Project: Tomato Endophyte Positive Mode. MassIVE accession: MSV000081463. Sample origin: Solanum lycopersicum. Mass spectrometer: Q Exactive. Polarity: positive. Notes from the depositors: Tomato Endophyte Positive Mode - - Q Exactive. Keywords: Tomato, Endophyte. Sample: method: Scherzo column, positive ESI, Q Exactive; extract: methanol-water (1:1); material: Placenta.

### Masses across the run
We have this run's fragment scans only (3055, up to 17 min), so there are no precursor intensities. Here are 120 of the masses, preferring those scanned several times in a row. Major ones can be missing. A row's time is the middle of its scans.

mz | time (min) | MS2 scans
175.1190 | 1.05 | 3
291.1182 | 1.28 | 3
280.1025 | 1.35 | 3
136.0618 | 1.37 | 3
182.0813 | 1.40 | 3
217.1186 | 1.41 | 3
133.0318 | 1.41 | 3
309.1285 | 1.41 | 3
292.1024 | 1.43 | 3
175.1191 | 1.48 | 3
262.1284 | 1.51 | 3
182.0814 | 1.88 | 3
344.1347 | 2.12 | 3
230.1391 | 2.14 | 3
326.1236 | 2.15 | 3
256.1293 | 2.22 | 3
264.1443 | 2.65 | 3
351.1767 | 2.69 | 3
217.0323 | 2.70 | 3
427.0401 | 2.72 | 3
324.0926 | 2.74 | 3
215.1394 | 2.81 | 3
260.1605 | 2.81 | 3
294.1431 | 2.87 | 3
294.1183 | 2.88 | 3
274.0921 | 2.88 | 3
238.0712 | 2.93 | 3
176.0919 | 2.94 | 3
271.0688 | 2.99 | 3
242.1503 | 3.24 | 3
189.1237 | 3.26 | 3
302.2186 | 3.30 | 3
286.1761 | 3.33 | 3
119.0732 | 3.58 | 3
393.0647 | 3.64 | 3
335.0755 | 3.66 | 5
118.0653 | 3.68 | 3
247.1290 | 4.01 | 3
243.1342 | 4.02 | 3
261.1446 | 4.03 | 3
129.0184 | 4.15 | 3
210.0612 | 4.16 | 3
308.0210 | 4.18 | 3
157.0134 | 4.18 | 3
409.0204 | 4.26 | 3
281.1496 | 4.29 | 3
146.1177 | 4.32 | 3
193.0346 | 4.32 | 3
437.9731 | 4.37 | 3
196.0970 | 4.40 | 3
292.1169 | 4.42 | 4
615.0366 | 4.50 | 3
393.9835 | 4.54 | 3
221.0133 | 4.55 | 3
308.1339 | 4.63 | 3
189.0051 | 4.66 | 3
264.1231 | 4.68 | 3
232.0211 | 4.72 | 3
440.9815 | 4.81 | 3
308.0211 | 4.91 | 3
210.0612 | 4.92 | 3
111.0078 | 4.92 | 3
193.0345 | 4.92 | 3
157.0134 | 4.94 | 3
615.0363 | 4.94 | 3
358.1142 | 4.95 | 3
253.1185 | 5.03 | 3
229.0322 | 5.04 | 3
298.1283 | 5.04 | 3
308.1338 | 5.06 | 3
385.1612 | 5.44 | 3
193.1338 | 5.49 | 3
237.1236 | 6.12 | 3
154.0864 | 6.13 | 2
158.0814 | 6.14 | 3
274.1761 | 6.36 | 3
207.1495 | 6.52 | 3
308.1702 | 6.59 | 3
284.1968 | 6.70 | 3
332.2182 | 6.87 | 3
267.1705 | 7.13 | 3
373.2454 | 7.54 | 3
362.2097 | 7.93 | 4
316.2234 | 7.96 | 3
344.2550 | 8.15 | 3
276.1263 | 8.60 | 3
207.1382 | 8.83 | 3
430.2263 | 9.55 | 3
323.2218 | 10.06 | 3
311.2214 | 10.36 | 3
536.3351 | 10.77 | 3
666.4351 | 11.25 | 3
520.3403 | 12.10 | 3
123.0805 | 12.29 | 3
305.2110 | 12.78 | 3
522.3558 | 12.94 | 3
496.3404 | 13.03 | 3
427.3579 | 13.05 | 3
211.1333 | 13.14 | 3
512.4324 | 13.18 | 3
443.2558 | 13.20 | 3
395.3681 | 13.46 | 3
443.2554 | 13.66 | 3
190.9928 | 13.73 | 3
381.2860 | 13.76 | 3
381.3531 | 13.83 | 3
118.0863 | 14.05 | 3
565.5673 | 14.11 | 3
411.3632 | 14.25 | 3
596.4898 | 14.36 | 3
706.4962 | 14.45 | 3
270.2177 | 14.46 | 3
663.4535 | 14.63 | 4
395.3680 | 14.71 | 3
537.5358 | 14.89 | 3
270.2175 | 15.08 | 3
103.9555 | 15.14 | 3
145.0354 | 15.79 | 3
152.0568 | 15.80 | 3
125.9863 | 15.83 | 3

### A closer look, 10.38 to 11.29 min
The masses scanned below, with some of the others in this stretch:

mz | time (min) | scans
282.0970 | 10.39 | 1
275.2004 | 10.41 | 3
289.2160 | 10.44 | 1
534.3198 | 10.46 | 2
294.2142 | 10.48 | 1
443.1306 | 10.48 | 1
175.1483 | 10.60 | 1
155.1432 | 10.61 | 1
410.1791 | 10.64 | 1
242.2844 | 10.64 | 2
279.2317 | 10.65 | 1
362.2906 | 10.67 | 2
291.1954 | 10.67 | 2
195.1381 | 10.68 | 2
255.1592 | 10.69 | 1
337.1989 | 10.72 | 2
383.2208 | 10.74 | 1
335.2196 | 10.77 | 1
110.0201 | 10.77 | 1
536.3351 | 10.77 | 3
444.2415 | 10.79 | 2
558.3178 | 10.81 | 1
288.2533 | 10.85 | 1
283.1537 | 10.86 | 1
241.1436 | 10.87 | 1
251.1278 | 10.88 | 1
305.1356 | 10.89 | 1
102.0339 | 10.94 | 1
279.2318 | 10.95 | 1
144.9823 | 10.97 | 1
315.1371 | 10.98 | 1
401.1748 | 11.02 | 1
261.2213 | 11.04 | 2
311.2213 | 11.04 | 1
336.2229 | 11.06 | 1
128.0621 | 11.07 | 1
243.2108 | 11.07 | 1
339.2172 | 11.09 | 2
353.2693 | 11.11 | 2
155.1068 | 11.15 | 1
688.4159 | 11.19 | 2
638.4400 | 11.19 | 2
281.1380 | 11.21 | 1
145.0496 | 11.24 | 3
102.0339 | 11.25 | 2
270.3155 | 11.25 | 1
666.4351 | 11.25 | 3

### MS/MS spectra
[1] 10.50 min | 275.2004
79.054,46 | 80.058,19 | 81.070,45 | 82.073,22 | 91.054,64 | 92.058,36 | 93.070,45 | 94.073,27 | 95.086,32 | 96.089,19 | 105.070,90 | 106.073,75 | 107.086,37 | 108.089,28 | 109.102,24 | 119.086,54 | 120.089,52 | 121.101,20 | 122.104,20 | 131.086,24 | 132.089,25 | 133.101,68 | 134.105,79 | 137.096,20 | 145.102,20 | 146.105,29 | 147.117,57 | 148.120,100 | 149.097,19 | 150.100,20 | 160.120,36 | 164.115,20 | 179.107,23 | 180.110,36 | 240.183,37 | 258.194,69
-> The ion is C18H27O2+. Much of the strong signal is not assigned to this ion.

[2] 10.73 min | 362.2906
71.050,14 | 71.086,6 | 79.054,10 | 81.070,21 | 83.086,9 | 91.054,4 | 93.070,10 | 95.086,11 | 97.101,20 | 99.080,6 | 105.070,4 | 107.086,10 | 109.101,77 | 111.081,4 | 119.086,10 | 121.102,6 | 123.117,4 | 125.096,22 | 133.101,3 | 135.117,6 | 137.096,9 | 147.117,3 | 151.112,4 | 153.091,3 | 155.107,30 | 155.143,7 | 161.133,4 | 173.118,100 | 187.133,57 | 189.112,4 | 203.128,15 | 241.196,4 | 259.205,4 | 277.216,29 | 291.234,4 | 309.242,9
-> Likely the lipid FA 19:1;O3 (C19H36O5, [M+NH4]+).
Assigned peaks:
71.050 C4H7O+
71.086 C5H11+
79.054 C6H7+
81.070 C6H9+
83.086 C6H11+
91.054 C7H7+
93.070 C7H9+
95.086 C7H11+
97.101 C7H13+
99.080 C6H11O+
107.086 C8H11+
109.101 C8H13+
111.081 C7H11O+
119.086 C9H11+
121.102 C9H13+
125.096 C8H13O+
135.117 C10H15+
137.096 C9H13O+
151.112 C10H15O+
155.107 C9H15O2+
155.143 C10H19O+
173.118 C9H17O3+
187.133 C10H19O3+
203.128 C10H19O4+
259.205 C18H27O+
277.216 C18H29O2+
309.242 C19H33O3+

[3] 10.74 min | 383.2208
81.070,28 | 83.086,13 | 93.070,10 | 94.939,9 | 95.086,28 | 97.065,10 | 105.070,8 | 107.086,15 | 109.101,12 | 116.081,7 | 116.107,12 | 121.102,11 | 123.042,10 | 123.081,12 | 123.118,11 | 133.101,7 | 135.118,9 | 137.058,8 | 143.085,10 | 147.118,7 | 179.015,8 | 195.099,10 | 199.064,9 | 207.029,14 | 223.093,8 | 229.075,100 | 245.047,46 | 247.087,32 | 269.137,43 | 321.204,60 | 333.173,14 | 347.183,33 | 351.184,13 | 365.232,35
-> Appears at about the same time as scan 2, and together they fit one molecule, C19H36O5, as [M+NH4]+ there and [M+K]+ here. Without that clue: The ion is C24H31O4+. A better scan would help confirm this.

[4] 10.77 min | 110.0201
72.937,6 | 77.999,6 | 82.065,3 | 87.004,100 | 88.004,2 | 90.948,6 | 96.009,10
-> Likely inorganic or metal-containing ion. A better scan would help confirm this.

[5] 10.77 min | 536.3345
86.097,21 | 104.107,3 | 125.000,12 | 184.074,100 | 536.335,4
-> Likely formula C26H50NO8P ([M+H]+, ion C26H51NO8P+).
Assigned peaks:
86.097 C5H12N+
125.000 C2H6O4P+
184.074 C5H15NO4P+
536.335 C26H51NO8P+ precursor

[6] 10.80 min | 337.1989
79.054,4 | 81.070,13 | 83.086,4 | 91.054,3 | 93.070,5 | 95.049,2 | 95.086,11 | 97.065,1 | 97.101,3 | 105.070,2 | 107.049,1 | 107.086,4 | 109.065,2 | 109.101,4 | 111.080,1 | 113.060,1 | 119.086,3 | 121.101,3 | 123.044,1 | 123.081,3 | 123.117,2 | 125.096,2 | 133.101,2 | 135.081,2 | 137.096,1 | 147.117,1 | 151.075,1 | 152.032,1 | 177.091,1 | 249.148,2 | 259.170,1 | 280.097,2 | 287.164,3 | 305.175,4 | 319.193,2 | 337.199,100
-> Tentative composition C17H30NaO5+.
Assigned peaks:
79.054 C6H7+
81.070 C6H9+
83.086 C6H11+
91.054 C7H7+
93.070 C7H9+
95.049 C6H7O+
95.086 C7H11+
97.065 C6H9O+
97.101 C7H13+
105.070 C8H9+
107.049 C7H7O+
107.086 C8H11+
109.065 C7H9O+
109.101 C8H13+
111.080 C7H11O+
113.060 C6H9O2+
119.086 C9H11+
121.101 C9H13+
123.044 C7H7O2+
123.081 C8H11O+
123.117 C9H15+
125.096 C8H13O+
133.101 C10H13+
135.081 C9H11O+
137.096 C9H13O+
147.117 C11H15+
151.075 C9H11O2+
177.091 C11H13O2+
249.148 C15H21O3+
259.170 C17H23O2+
337.199 C17H30NaO5+ precursor

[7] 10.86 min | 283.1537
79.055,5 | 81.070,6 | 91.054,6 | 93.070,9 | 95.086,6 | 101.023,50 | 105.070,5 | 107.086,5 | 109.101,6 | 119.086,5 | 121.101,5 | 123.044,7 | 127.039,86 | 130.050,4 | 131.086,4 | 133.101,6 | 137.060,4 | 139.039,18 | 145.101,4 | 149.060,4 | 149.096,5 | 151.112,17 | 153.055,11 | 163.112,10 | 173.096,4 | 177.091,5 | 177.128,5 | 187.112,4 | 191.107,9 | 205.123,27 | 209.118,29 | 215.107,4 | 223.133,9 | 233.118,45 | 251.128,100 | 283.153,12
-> Likely formula C15H22O5 ([M+H]+, ion C15H23O5+).
Assigned peaks:
79.055 C6H7+
81.070 C6H9+
91.054 C7H7+
93.070 C7H9+
95.086 C7H11+
101.023 C4H5O3+
105.070 C8H9+
107.086 C8H11+
109.101 C8H13+
119.086 C9H11+
121.101 C9H13+
123.044 C7H7O2+
127.039 C6H7O3+
131.086 C10H11+
133.101 C10H13+
137.060 C8H9O2+
139.039 C7H7O3+
145.101 C11H13+
149.060 C9H9O2+
149.096 C10H13O+
151.112 C10H15O+
153.055 C8H9O3+
163.112 C11H15O+
173.096 C12H13O+
177.091 C11H13O2+
177.128 C12H17O+
187.112 C13H15O+
191.107 C12H15O2+
205.123 C13H17O2+
209.118 C12H17O3+
223.133 C13H19O3+
233.118 C14H17O3+
251.128 C14H19O4+
283.153 C15H23O5+ precursor

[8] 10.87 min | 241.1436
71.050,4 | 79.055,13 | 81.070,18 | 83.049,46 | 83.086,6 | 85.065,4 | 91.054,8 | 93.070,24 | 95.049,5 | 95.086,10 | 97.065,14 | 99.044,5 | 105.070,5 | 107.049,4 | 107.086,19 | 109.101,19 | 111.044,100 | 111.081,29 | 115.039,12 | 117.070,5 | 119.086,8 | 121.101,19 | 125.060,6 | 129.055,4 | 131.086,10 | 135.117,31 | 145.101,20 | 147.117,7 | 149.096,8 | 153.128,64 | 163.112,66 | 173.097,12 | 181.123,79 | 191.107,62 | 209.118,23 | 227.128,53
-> Likely formula C13H20O4 ([M+H]+, ion C13H21O4+).
Assigned peaks:
79.055 C6H7+
81.070 C6H9+
83.049 C5H7O+
83.086 C6H11+
85.065 C5H9O+
91.054 C7H7+
93.070 C7H9+
95.049 C6H7O+
95.086 C7H11+
97.065 C6H9O+
99.044 C5H7O2+
105.070 C8H9+
107.049 C7H7O+
107.086 C8H11+
109.101 C8H13+
111.044 C6H7O2+
111.081 C7H11O+
115.039 C5H7O3+
117.070 C9H9+
119.086 C9H11+
121.101 C9H13+
125.060 C7H9O2+
129.055 C6H9O3+
131.086 C10H11+
135.117 C10H15+
145.101 C11H13+
147.117 C11H15+
149.096 C10H13O+
153.128 C10H17O+
163.112 C11H15O+
173.097 C12H13O+
181.123 C11H17O2+
191.107 C12H15O2+
209.118 C12H17O3+
227.128 C12H19O4+
Chance of each structure for C13H20O4 [M+H]+:
methyl 7-(3-hydroxy-5-oxocyclopenten-1-yl)heptanoate, COC(=O)CCCCCCC1=CC(O)CC1=O 0.09
methyl 7-(2,5-dioxocyclopentyl)heptanoate, COC(=O)CCCCCCC1C(=O)CCC1=O 0.09
methyl 7-(2-methyl-5-oxo-2H-furan-4-yl)heptanoate, COC(=O)CCCCCCC1=CC(C)OC1=O 0.04
methyl 7-(4-hydroxy-5-oxocyclopenten-1-yl)heptanoate, COC(=O)CCCCCCC1=CCC(O)C1=O 0.04
none of these 0.74

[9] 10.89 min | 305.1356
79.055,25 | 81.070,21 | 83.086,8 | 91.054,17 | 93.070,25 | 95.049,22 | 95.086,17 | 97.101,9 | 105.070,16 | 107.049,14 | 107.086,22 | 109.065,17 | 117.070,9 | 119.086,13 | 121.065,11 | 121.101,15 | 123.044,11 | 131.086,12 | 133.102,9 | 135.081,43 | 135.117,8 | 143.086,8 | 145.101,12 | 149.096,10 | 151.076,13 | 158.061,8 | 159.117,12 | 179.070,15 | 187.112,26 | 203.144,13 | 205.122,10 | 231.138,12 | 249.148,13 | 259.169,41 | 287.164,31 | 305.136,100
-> Appears at about the same time as scan 7, and the two masses fit one molecule, C15H22O5, as [M+H]+ there and [M+Na]+ here. So this ion is probably C15H22NaO5+.
Assigned peaks:
79.055 C6H7+
81.070 C6H9+
83.086 C6H11+
91.054 C7H7+
93.070 C7H9+
95.049 C6H7O+
95.086 C7H11+
97.101 C7H13+
105.070 C8H9+
107.049 C7H7O+
107.086 C8H11+
109.065 C7H9O+
117.070 C9H9+
119.086 C9H11+
121.065 C8H9O+
121.101 C9H13+
123.044 C7H7O2+
131.086 C10H11+
133.102 C10H13+
135.081 C9H11O+
135.117 C10H15+
143.086 C11H11+
145.101 C11H13+
149.096 C10H13O+
151.076 C9H11O2+
159.117 C12H15+
179.070 C10H11O3+
187.112 C13H15O+
203.144 C14H19O+
205.122 C13H17O2+
231.138 C15H19O2+
305.136 C15H22NaO5+ precursor

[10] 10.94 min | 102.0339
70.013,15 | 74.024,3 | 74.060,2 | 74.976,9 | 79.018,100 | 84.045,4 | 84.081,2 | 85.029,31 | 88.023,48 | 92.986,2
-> No confident formula. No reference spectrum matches.

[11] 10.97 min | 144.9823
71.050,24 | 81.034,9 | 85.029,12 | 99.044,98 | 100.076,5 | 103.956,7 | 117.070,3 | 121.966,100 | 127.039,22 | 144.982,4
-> Likely inorganic or metal-containing ion. A better scan would help confirm this.

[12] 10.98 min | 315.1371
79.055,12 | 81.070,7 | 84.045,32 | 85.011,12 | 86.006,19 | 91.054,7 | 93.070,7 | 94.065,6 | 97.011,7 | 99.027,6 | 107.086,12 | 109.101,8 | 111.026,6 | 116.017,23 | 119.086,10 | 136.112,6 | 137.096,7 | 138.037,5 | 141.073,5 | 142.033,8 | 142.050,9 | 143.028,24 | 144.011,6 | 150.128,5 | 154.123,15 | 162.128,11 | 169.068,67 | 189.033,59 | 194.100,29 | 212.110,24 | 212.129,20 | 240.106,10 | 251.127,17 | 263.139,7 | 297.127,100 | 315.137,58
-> Neutral losses: H2O to 297.127. Formula candidates: C14H23N2O4S+ 0.84. The first would be C14H22N2O4S as [M+H]+. Under C14H23N2O4S+: fragments: 297.127 C14H21N2O3S+, 263.139 C14H19N2O3+, 251.127 C14H19O4+, 240.106 C12H18NO2S+, 212.129 C11H18NO3+, 212.110 C11H18NOS+, 194.100 C11H16NS+, 189.033 C6H9N2O3S+, 169.068 C9H13OS+, 162.128 C11H16N+, 154.123 C9H16NO+, 150.128 C10H16N+, 144.011 C5H6NO2S+, 143.028 C5H7N2OS+, 142.050 C6H8NO3+, 142.033 C6H8NOS+, 141.073 C8H13S+, 138.037 C7H8NS+, 137.096 C9H13O+, 136.112 C9H14N+, 119.086 C9H11+, 116.017 C4H6NOS+, 111.026 C6H7S+, 109.101 C8H13+, 107.086 C8H11+, 99.027 C5H7S+, 97.011 C5H5S+, 94.065 C6H8N+, 93.070 C7H9+, 91.054 C7H7+, 86.006 C3H4NS+, 85.011 C4H5S+, 84.045 C4H6NO+, 81.070 C6H9+, 79.055 C6H7+. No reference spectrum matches.

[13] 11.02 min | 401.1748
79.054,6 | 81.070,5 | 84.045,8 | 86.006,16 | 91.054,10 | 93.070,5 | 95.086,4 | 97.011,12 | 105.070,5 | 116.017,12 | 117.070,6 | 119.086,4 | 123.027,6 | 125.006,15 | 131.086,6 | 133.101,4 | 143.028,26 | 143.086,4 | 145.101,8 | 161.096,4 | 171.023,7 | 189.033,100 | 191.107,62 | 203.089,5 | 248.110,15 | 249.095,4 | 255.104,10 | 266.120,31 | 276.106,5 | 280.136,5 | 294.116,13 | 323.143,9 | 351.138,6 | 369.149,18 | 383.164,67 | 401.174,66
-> Neutral losses: H2O to 383.164, CH4O to 369.149. Formula candidates: C18H29N2O6S+ 0.80. The first would be C18H28N2O6S as [M+H]+. Under C18H29N2O6S+: fragments: 383.164 C18H27N2O5S+, 369.149 C17H25N2O5S+, 351.138 C17H23N2O4S+, 323.143 C16H23N2O3S+, 294.116 C15H20NO3S+, 280.136 C15H22NO2S+, 276.106 C15H18NO2S+, 266.120 C14H20NO2S+, 255.104 C13H19O3S+, 248.110 C14H18NOS+, 203.089 C13H15S+, 191.107 C12H15O2+, 145.101 C11H13+, 143.028 C5H7N2OS+, 133.101 C10H13+, 131.086 C10H11+, 125.006 C6H5OS+, 123.027 C7H7S+, 117.070 C9H9+, 116.017 C4H6NOS+, 105.070 C8H9+, 97.011 C5H5S+, 95.086 C7H11+, 93.070 C7H9+, 91.054 C7H7+, 86.006 C3H4NS+, 84.045 C4H6NO+, 81.070 C6H9+, 79.054 C6H7+. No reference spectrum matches.

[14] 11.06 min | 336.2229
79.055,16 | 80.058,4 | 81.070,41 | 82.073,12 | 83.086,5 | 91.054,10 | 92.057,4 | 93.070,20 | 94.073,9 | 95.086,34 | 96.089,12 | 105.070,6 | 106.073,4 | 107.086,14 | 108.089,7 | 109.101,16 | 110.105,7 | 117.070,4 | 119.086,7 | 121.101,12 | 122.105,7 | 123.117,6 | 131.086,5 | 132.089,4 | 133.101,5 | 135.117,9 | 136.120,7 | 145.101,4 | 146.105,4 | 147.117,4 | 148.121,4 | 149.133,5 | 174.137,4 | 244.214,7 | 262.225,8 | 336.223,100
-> Likely formula C18H32O4 ([M+Na]+, ion C18H32NaO4+). What was isolated is the M+1 isotope of that ion.

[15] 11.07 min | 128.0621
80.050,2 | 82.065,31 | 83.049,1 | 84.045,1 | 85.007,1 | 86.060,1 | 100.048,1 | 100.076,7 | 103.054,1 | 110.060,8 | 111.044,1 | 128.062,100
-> No confident formula. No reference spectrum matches.

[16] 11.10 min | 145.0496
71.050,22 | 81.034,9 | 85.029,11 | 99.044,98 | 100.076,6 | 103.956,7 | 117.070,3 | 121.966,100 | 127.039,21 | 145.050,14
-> The ion is C6H9O4+.
Assigned peaks:
71.050 C4H7O+
81.034 C5H5O+
85.029 C4H5O2+
99.044 C5H7O2+
127.039 C6H7O3+
145.050 C6H9O4+ precursor

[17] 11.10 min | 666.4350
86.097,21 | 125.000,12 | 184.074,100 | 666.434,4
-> Tentatively the lipid PC 25:1;O2 (C33H64NO10P, [M+H]+).
Assigned peaks:
86.097 C5H12N+
125.000 C2H6O4P+
184.074 C5H15NO4P+
666.434 C33H65NO10P+ precursor

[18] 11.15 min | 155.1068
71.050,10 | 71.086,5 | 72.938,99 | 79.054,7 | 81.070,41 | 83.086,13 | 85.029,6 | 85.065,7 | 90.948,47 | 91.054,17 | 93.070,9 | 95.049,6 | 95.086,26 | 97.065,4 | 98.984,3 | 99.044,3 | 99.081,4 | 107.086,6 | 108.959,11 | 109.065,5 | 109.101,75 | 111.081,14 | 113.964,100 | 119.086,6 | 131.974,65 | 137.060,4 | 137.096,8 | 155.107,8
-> Likely formula C9H14O2 ([M+H]+, ion C9H15O2+). Much of the strong signal is not assigned to this ion.

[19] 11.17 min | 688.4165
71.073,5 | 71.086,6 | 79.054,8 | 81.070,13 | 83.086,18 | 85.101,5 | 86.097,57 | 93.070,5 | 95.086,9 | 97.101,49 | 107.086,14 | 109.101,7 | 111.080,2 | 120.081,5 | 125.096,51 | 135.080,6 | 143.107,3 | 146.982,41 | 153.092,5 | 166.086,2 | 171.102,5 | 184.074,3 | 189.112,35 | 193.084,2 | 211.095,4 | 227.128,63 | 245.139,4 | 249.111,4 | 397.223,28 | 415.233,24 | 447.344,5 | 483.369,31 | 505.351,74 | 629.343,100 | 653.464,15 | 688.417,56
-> Elutes with scan 17, and together they fit one molecule, C33H64NO10P, as [M+H]+ there and [M+Na]+ here. Likely the lipid PC 25:1;O2 (C33H64NO10P, [M+Na]+).
Assigned peaks:
71.086 C5H11+
79.054 C6H7+
81.070 C6H9+
83.086 C6H11+
85.101 C6H13+
86.097 C5H12N+
93.070 C7H9+
95.086 C7H11+
97.101 C7H13+
107.086 C8H11+
109.101 C8H13+
120.081 C8H10N+
125.096 C8H13O+
135.080 C9H11O+
146.982 C2H5NaO4P+
153.092 C9H13O2+
171.102 C9H15O3+
189.112 C9H17O4+
211.095 C9H16NaO4+
227.128 C12H19O4+
397.223 C21H33O7+
447.344 C26H48NaO4+
483.369 C28H51O6+
505.351 C28H50NaO6+
629.343 C30H55NaO10P+
688.417 C33H64NNaO10P+ precursor

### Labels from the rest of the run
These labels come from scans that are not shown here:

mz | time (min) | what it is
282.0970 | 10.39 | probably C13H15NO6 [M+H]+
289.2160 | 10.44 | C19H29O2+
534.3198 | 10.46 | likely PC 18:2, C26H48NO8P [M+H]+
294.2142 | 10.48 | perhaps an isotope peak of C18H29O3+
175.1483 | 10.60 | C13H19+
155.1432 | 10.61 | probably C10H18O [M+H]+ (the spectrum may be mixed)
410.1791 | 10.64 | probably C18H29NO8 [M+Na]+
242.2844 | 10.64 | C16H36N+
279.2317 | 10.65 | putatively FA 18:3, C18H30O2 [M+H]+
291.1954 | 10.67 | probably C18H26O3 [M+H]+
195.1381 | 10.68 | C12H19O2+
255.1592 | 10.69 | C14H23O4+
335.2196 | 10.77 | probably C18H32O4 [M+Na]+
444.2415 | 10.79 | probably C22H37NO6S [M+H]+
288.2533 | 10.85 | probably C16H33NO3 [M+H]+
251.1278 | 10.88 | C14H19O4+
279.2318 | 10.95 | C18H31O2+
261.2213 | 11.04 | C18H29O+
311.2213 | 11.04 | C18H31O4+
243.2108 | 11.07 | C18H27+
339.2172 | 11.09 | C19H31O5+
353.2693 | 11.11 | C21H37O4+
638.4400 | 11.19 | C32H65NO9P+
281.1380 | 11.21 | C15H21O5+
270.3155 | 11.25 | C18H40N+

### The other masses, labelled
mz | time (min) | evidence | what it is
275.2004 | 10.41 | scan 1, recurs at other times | probably C18H27O2+ (the spectrum may be mixed) (perhaps background, or a peak's tail)
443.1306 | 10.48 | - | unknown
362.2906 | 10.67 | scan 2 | likely FA 19:1;O3, C19H36O5 [M+NH4]+
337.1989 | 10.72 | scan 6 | tentatively C17H30NaO5+
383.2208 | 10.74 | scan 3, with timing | probably C24H31O4+, though it may just be [M+K]+ of the molecule that gives 362.2906 (likely FA 19:1;O3)
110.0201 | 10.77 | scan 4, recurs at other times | probably an inorganic or metal-containing ion (perhaps background, or a peak's tail)
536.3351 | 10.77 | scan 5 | probably C26H50NO8P [M+H]+
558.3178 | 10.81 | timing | probably [M+Na]+ of the molecule that gives 536.3351 (C26H50NO8P)
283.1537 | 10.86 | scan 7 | probably C15H22O5 [M+H]+
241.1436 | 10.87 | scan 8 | probably C13H20O4 [M+H]+
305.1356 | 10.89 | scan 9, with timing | probably [M+Na]+ of the molecule that gives 283.1537 (C15H22O5)
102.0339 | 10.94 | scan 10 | unknown
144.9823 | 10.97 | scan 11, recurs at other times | probably an inorganic or metal-containing ion (perhaps background, or a peak's tail)
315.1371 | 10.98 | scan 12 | unknown
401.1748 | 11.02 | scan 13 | unknown
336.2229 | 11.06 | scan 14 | perhaps an isotope peak of C18H32NaO4+
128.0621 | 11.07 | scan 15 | unknown
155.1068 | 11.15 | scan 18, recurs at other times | probably C9H14O2 [M+H]+ (the spectrum may be mixed) (perhaps background, or a peak's tail)
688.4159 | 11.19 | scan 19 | likely PC 25:1;O2, C33H64NO10P [M+Na]+
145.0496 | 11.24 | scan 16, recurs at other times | C6H9O4+ (perhaps background, or a peak's tail)
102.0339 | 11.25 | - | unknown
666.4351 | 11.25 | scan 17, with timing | probably [M+H]+ of the molecule that gives 688.4159 (likely PC 25:1;O2)

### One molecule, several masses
- At 10.77 min, 2 masses probably come from one molecule, C26H50NO8P: 536.3351 [M+H]+ and 558.3178 [M+Na]+.
- At 10.86 min, 2 masses probably come from one molecule, C15H22O5: 283.1537 [M+H]+ and 305.1356 [M+Na]+.
- At 11.19 min, 2 masses probably come from one molecule, likely PC 25:1;O2 (C33H64NO10P): 688.4159 [M+Na]+ and 666.4351 [M+H]+.